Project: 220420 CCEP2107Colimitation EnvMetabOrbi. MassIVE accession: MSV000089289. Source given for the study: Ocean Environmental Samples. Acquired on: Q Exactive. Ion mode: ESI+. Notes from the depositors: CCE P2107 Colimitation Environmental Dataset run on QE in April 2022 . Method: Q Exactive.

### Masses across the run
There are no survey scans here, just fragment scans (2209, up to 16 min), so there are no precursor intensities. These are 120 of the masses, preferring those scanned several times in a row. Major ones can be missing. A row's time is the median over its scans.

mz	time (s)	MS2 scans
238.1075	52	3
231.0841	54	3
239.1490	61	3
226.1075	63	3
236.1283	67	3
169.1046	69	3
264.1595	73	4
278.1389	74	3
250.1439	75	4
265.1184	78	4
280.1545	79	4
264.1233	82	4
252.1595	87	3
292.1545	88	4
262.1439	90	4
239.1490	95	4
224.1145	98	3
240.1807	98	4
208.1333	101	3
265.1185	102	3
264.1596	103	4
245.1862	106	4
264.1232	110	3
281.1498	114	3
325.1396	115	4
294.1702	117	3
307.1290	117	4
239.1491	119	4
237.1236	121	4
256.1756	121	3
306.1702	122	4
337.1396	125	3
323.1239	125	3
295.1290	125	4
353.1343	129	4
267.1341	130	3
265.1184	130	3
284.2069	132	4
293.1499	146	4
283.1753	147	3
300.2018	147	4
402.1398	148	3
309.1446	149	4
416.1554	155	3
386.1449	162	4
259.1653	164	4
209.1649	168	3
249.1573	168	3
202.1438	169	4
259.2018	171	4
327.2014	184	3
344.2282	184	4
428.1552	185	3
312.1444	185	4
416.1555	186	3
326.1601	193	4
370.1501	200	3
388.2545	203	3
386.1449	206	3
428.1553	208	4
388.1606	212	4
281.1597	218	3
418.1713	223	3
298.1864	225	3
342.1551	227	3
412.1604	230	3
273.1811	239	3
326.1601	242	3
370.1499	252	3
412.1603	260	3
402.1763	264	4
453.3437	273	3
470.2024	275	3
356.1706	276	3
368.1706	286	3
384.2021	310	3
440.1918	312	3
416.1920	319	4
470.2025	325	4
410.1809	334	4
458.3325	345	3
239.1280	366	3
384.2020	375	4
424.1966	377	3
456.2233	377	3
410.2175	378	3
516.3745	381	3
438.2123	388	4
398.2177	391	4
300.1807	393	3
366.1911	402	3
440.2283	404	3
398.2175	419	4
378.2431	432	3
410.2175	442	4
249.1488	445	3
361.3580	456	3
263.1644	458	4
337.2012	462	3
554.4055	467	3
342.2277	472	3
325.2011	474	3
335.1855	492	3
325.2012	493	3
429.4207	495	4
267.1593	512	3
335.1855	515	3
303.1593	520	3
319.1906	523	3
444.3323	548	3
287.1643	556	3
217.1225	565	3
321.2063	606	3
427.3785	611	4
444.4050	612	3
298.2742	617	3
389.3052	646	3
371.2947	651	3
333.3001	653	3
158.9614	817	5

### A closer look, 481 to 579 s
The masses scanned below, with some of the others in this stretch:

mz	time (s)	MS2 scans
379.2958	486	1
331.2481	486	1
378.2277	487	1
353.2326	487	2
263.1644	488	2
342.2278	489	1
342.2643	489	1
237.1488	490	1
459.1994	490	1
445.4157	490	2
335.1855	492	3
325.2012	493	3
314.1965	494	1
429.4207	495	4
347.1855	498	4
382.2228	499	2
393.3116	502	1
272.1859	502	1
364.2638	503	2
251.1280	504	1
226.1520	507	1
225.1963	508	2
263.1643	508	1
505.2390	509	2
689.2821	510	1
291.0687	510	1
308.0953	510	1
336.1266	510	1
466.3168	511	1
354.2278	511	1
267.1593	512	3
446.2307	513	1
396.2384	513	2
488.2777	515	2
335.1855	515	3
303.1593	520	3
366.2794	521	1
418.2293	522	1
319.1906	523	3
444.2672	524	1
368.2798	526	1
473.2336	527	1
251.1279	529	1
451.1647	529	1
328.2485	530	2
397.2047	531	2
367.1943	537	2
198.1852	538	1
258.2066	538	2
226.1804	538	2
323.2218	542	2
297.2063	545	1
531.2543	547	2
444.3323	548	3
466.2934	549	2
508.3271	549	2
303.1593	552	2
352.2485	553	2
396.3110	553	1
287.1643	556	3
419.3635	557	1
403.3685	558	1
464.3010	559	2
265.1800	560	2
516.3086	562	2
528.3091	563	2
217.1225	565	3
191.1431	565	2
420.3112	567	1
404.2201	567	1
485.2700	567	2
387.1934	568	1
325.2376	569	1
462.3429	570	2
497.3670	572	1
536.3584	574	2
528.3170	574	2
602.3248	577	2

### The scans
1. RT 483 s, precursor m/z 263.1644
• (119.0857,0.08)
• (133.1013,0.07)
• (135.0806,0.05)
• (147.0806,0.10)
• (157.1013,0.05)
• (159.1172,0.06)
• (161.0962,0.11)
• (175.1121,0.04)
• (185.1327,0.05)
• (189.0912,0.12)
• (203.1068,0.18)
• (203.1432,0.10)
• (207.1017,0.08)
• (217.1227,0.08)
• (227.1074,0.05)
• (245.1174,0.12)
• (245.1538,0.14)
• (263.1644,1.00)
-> Ion formula C16H23O3+; adduct and structure open. Confidence 1.00.

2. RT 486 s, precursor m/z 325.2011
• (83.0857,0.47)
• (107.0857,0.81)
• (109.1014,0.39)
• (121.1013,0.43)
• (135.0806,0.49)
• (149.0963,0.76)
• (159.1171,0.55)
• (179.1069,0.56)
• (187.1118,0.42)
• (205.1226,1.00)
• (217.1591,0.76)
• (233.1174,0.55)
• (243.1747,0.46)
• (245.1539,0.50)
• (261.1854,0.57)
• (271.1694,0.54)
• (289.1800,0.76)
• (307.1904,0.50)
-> Fragment formulas: 205.1226 C13H17O2+, 107.0857 C8H11+. Ion formula C18H29O5+; adduct and structure open. Confidence 1.00.

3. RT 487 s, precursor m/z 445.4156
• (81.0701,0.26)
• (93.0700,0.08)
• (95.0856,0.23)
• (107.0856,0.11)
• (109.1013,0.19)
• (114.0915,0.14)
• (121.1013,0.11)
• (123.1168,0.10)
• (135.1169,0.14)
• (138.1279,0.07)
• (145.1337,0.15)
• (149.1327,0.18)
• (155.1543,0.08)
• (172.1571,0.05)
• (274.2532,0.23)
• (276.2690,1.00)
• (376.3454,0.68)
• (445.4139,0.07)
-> Ion formula C29H53N2O+; adduct and structure open. Confidence 0.97.

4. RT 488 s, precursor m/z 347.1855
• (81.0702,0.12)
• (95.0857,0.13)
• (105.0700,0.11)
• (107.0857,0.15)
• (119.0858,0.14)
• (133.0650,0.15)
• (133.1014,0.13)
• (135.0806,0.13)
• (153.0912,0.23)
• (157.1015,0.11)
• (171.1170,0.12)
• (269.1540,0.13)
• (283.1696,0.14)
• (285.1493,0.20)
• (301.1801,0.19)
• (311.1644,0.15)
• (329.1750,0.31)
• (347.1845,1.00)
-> Ion formula C20H27O5+; adduct and structure open. Confidence 1.00.

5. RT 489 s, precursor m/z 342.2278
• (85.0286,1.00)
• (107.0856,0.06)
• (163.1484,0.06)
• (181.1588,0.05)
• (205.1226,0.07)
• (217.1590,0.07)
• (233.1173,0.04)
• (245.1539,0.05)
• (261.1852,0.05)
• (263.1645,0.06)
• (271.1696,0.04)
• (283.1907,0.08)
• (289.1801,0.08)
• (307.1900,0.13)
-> Lipid: CAR 11:2;O (C18H31NO5, [M+H]+). Only the carbons, unsaturation and extra oxygens of the chain are known.

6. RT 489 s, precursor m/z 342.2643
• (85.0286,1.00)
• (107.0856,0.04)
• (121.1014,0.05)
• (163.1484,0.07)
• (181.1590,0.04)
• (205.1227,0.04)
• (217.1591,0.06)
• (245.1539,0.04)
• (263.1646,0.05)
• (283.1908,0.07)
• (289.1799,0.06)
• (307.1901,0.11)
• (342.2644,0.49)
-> Lipid: CAR 12:1 (C19H35NO4, [M+H]+). Double-bond position and branching are not determined.

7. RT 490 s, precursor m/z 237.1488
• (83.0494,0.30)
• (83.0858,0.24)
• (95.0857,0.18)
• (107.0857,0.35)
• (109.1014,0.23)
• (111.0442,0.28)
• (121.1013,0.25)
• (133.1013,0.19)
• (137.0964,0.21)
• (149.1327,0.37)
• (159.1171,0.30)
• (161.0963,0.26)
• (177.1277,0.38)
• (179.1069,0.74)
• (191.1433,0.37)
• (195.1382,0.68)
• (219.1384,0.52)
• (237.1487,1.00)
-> Peaks explained: 219.1384 C14H19O2+, 195.1382 C12H19O2+, 179.1069 C11H15O2+, 177.1277 C12H17O+. Ion C14H21O3+, likely [M+H]+ of C14H20O3; structure open. Confidence 0.78.

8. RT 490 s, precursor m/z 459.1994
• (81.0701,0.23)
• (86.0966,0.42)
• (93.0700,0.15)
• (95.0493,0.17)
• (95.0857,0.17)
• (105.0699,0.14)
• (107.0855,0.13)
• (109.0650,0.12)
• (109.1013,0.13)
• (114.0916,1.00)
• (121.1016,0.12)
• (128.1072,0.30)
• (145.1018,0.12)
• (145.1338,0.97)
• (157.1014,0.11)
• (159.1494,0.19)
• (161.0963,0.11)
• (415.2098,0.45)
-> Precursor loses CO2 to 415.2098. Small ions: 145.1338 C7H17N2O+, 128.1072 C7H14NO+, 114.0916 C6H12NO+, 86.0966 C5H12N+, 81.0701 C6H9+. Possible markers: 86.0966 (leucine or isoleucine immonium). Candidate ion formulas, none certain: C21H27N6O6+, score 0.42. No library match.

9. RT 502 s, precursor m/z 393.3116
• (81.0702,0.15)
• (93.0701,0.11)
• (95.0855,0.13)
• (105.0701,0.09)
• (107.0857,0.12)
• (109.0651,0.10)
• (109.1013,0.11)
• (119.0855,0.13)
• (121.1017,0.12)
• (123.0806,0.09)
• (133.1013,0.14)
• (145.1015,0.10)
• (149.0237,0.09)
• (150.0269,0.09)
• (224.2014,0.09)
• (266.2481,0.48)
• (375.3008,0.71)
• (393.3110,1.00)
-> Fragment formulas: 375.3008 C23H39N2O2+, 266.2481 C17H32NO+, 81.0702 C6H9+. Tentative composition C23H41N2O3+. Confidence 0.76.
Chance of each structure for C23H40N2O3 [M+H]+: CC12CCC(O)CC1CCC1C2CCC2(C)C(CC=NOCCN)CCC12O (0.09) | CCC(CC=NOCCN)C1(C)CCC2C(CCC3CC(O)CCC32C)C1=O (0.07) | CC12CCC(O)CC1CCC1C2CCC2(C)C(C=NOCCCN)CCC12O (0.04) | other (0.80)

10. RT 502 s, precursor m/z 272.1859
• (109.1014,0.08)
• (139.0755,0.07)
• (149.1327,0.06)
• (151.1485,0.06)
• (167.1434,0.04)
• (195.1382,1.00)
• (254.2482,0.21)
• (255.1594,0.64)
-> Fragments: 255.1594 C14H23O4+, 195.1382 C12H19O2+, 151.1485 C11H19+, 149.1327 C11H17+, 139.0755 C8H11O2+, 109.1014 C8H13+. Ion formula C14H26NO4+; adduct and structure open. Confidence 1.00.

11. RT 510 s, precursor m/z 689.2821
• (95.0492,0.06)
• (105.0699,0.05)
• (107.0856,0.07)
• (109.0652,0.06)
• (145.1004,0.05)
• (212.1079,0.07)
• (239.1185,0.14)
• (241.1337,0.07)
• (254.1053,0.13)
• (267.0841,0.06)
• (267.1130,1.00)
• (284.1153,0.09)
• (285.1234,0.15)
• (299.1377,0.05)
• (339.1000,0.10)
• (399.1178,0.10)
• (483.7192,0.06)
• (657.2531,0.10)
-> Assigned product ions: 285.1234 C16H17N2O3+, 267.1130 C16H15N2O2+, 241.1337 C15H17N2O+, 239.1185 C15H15N2O+. Tentative composition C36H41N4O10+. Confidence 0.69.

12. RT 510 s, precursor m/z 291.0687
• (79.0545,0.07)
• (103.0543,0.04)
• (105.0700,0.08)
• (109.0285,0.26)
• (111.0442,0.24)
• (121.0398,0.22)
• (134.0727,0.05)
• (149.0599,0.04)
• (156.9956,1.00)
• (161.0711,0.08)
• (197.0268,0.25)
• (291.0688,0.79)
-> Tentatively 4-((4-(Allyloxy)phenyl)sulfonyl)phenol, C=CCOc1ccc(S(=O)(=O)c2ccc(O)cc2)cc1 or a related isomer (C15H14O4S, [M+H]+). Confidence 0.54.
Chance of each structure for C15H14O4S [M+H]+: 4-((4-(Allyloxy)phenyl)sulfonyl)phenol, C=CCOc1ccc(S(=O)(=O)c2ccc(O)cc2)cc1 (0.18) | 4-(4-hydroxyphenyl)sulfonyl-2-prop-2-enylphenol, C=CCc1cc(S(=O)(=O)c2ccc(O)cc2)ccc1O (0.10) | other (0.72)

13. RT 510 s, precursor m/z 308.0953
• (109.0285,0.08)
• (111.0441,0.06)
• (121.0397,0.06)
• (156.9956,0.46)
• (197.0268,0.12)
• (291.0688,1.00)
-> Elutes with scan 12, and the two masses fit one molecule, C15H14O4S, as [M+H]+ there and [M+NH4]+ here. The ion is then C15H18NO4S+.

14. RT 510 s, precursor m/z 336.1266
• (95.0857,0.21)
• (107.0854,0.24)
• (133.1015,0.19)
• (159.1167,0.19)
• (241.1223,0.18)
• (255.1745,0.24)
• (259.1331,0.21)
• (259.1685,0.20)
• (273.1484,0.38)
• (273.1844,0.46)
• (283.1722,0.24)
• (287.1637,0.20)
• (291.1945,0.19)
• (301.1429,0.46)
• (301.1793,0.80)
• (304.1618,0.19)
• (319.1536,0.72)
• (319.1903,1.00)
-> Small ions: 159.1167 C12H15+, 133.1015 C10H13+, 107.0854 C8H11+, 95.0857 C7H11+. No formula scored well. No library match.

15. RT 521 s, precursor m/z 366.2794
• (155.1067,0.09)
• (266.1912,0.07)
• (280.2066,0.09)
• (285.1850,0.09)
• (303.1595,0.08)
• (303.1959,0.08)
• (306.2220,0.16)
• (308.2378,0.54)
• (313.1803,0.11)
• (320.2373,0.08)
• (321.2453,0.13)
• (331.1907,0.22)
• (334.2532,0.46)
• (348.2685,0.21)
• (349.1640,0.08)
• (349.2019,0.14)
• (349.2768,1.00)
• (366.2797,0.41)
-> Ion C25H36NO+, likely [M+H]+ of C25H35NO; structure open. Confidence 0.90.
Chance of each structure for C25H35NO [M+H]+: CC1=C2CC34CCC(C)C2(CC1)C3(C)CC#CCC1CCCC12C[N+]2([O-])C4 (in silico) (0.13) | other (0.87)

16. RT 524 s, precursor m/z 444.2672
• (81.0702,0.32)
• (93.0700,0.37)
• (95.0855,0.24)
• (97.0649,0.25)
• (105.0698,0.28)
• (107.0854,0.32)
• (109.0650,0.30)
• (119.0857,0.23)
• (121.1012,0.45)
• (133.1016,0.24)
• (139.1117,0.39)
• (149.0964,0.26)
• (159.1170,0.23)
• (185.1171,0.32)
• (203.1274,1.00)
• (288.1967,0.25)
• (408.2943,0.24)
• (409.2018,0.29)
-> Small ions: 139.1117 C9H15O+, 121.1012 C9H13+, 107.0854 C8H11+, 93.0700 C7H9+, 81.0702 C6H9+. No formula scored well. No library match.

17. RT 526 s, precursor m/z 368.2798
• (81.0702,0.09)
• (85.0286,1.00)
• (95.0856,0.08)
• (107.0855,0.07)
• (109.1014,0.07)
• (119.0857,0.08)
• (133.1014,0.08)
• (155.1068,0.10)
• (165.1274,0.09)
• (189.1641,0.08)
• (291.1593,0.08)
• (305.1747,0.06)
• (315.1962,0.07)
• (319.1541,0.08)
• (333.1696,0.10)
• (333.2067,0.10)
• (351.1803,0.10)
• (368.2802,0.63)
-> Fragment formulas: 189.1641 C14H21+, 165.1274 C11H17O+, 155.1068 C9H15O2+, 95.0856 C7H11+, 85.0286 C4H5O2+, 81.0702 C6H9+. Tentative composition C21H38NO4+. Confidence 0.89. Likely class: Fatty Acyls.

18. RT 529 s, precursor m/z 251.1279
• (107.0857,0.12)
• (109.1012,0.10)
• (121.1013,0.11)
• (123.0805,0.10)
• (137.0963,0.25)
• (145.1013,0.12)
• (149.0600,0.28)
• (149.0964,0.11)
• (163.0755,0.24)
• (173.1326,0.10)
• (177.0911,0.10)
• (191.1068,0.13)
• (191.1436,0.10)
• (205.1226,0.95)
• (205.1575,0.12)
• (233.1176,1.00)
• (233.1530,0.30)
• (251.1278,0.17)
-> Assigned product ions: 233.1176 C14H17O3+, 205.1226 C13H17O2+, 137.0963 C9H13O+. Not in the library, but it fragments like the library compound (CC(C(=O)O)=C1CCC2(C)CCC(=O)C(C)C2C1=O) offset by -14.0157 = -CH2. That gives C14H18O4 ([M+H]+). The link is tentative.

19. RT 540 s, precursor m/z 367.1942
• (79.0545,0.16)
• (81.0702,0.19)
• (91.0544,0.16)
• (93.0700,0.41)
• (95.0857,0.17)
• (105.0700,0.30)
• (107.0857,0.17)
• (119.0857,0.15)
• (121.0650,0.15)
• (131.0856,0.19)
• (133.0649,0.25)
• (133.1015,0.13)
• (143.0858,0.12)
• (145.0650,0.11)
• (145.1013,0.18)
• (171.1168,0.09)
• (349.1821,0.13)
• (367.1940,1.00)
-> Candidate ion formulas, none certain: C20H31O4S+, score 0.89. Assuming C20H31O4S+: assigned product ions: 133.0649 C9H9O+, 105.0700 C8H9+, 93.0700 C7H9+. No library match.

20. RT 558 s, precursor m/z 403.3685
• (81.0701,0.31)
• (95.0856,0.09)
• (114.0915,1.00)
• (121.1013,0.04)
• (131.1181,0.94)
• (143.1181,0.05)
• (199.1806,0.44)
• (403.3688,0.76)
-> Ion C26H47N2O+, likely [M+H]+ of C26H46N2O; structure open. Confidence 0.99. Likely class: Prenol lipids.
Chance of each structure for C26H46N2O [M+H]+: CC(=O)NCCCCN(CC=C(C)C)CC=C(C)CCC=C(C)CCC=C(C)C (in silico) (0.16) | other (0.84)

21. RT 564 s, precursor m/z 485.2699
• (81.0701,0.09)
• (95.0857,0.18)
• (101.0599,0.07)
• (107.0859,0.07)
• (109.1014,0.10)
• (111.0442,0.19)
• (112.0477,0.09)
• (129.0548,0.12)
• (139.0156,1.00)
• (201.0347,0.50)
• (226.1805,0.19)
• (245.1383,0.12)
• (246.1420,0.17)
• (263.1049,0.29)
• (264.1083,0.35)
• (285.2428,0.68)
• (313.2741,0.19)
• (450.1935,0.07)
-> Small ions: 129.0548 C6H9O3+, 111.0442 C6H7O2+, 109.1014 C8H13+, 95.0857 C7H11+, 81.0701 C6H9+. No formula scored well. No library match.

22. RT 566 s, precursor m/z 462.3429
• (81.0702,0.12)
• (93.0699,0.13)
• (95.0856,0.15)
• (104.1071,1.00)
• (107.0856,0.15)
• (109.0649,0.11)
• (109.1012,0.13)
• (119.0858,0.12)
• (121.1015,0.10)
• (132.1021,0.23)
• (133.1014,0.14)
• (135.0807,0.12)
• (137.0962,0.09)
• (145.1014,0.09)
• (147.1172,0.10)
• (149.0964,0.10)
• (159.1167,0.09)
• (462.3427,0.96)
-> Fragment formulas: 132.1021 C6H14NO2+, 107.0856 C8H11+, 104.1071 C5H14NO+. Tentative composition C24H48NO7+. Confidence 0.64.

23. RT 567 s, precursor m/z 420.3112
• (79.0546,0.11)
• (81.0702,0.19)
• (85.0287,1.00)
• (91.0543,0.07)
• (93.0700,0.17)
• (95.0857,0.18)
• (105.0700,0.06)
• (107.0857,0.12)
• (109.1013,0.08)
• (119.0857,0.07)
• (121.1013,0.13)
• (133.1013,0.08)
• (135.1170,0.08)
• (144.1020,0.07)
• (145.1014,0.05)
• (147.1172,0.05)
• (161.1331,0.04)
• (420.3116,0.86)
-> Assigned product ions: 121.1013 C9H13+, 107.0857 C8H11+, 95.0857 C7H11+, 93.0700 C7H9+, 85.0287 C4H5O2+, 81.0702 C6H9+. Ion formula C25H42NO4+; adduct and structure open. Confidence 1.00. Likely class: Fatty Acyls.

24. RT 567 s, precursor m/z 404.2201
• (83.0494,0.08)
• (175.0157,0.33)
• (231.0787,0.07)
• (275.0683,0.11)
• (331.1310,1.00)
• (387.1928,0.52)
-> Reads as metal adduct ion. Confidence 0.57.

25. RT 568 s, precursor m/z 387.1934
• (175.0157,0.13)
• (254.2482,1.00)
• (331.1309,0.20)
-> Precursor loses C4H8 to 331.1309. Ion C21H27N2O5+, likely [M+H]+ of C21H26N2O5; structure open. Much of the strong signal is not assigned to this ion.

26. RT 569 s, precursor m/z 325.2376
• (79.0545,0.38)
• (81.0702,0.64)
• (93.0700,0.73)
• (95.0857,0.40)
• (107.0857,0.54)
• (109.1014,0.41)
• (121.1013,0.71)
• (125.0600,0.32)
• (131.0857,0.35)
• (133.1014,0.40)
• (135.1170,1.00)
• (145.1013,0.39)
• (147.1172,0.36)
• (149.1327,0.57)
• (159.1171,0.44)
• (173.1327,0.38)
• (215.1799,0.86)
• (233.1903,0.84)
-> Likely the lipid MG 16:3 (C19H32O4, [M+H]+). Confidence 0.87.

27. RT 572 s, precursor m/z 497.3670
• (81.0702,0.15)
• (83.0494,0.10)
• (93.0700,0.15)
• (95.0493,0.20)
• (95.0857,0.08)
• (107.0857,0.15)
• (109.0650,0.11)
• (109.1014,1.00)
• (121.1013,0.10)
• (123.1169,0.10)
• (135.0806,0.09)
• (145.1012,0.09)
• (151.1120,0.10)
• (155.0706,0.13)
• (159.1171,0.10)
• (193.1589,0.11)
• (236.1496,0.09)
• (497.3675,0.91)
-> Tentative composition C28H50NO6+. The selected precursor is its M+1 isotope peak. Confidence 0.55.

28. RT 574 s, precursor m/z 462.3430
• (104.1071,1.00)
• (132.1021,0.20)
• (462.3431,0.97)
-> Tentatively LDGCC 14:0, CCCCCCCCCCCCCC(=O)OCC(O)COC(OCC[N+](C)(C)C)C(=O)[O-] or a related isomer (C24H47NO7, [M+H]+). Confidence 0.63.

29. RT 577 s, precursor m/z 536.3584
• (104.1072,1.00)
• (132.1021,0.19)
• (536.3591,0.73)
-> Likely LDGCC 20:5, CCC=CCC=CCC=CCC=CCC=CCCCC(=O)OCC(O)COC(OCC[N+](C)(C)C)C(=O)[O-] or a close isomer (C30H49NO7, [M+H]+). This scan alone may not settle the call. Confidence 0.77.
Chance of each structure for C30H49NO7 [M+H]+: LDGCC 20:5, CCC=CCC=CCC=CCC=CCC=CCCCC(=O)OCC(O)COC(OCC[N+](C)(C)C)C(=O)[O-] (0.23) | other (0.77)

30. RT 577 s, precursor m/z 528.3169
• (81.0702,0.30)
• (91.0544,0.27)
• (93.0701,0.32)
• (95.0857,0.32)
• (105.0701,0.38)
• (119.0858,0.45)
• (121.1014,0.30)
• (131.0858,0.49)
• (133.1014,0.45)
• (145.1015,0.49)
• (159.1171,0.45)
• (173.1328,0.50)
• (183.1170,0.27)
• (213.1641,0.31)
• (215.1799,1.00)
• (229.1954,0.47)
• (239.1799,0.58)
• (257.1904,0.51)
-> Peaks explained: 257.1904 C18H25O+, 239.1799 C18H23+, 215.1799 C16H23+, 173.1328 C13H17+. Tentative composition C27H46NO9+. Confidence 0.60.

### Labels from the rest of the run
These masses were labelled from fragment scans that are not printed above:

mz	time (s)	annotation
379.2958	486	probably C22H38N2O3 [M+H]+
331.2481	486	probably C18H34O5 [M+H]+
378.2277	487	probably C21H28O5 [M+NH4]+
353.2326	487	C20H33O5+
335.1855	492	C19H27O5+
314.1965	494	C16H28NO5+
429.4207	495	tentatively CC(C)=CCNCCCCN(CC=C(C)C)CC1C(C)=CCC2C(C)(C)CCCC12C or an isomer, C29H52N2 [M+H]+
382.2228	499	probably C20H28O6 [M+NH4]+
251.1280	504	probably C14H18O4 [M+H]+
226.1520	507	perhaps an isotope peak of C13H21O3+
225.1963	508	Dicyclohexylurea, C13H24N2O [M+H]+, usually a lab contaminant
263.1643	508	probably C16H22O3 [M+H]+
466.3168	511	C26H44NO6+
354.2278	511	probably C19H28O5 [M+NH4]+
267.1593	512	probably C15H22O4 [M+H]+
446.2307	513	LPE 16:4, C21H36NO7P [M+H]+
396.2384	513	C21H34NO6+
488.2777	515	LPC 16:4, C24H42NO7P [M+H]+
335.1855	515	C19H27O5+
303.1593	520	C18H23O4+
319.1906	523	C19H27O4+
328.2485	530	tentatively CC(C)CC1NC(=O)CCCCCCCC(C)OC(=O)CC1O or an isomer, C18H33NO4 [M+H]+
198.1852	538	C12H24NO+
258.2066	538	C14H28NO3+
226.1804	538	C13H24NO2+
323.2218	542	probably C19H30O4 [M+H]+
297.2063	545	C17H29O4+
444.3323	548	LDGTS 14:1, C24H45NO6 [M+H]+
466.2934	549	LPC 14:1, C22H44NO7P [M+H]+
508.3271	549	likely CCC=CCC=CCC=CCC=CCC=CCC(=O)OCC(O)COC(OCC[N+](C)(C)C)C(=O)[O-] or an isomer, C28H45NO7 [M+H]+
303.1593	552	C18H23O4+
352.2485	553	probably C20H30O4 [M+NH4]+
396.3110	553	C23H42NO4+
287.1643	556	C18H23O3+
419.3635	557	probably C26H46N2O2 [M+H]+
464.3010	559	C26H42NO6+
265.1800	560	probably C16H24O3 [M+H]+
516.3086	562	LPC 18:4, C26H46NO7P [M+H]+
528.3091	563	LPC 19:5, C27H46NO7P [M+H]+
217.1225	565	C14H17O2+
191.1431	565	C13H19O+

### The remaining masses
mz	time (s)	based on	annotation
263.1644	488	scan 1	C16H23O3+
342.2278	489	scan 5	CAR 11:2;O, C18H31NO5 [M+H]+
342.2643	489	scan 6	CAR 12:1, C19H35NO4 [M+H]+
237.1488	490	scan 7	probably C14H20O3 [M+H]+
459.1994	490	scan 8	unlabelled
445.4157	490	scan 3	C29H53N2O+
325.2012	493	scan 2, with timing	probably [M+H-NH3]+ of the molecule that gives 342.2278 (CAR 11:2;O)
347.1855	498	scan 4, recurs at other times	C20H27O5+ (perhaps background, or a peak's tail)
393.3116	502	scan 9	tentatively C23H41N2O3+
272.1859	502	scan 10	C14H26NO4+
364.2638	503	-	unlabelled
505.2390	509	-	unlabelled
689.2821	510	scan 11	tentatively C36H41N4O10+
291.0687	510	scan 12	tentatively 4-((4-(Allyloxy)phenyl)sulfonyl)phenol or an isomer, C15H14O4S [M+H]+, usually a lab contaminant
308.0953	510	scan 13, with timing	probably [M+NH4]+ of the molecule that gives 291.0687 (tentatively 4-((4-(Allyloxy)phenyl)sulfonyl)phenol or an isomer), usually a lab contaminant
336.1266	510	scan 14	unlabelled
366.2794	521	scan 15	probably C25H35NO [M+H]+
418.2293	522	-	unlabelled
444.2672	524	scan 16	unlabelled
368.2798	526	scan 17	tentatively C21H38NO4+
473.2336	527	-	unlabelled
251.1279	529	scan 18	probably C14H18O4 [M+H]+
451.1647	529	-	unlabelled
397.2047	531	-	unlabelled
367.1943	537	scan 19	unlabelled
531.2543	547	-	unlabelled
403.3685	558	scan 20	probably C26H46N2O [M+H]+
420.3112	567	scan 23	C25H42NO4+
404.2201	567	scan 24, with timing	probably [M+NH4]+ of the molecule that gives 387.1934 (C21H26N2O5)
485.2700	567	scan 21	unlabelled
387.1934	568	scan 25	probably C21H26N2O5 [M+H]+ (the spectrum may be mixed)
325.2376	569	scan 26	likely MG 16:3, C19H32O4 [M+H]+
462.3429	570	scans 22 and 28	tentatively LDGCC 14:0 or an isomer, C24H47NO7 [M+H]+
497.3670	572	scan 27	perhaps an isotope peak of C28H50NO6+
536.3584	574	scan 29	likely LDGCC 20:5 or an isomer, C30H49NO7 [M+H]+
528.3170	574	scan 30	tentatively C27H46NO9+
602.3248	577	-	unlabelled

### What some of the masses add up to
- At 489 s, 2 masses probably come from one molecule, CAR 11:2;O (C18H31NO5): 342.2278 [M+H]+ and 325.2012 [M+H-NH3]+.
- At 510 s, 2 masses probably come from one molecule, tentatively 4-((4-(Allyloxy)phenyl)sulfonyl)phenol or an isomer (C15H14O4S), usually a lab contaminant: 291.0687 [M+H]+ and 308.0953 [M+NH4]+.
- At 568 s, 2 masses probably come from one molecule, C21H26N2O5: 387.1934 [M+H]+ and 404.2201 [M+NH4]+.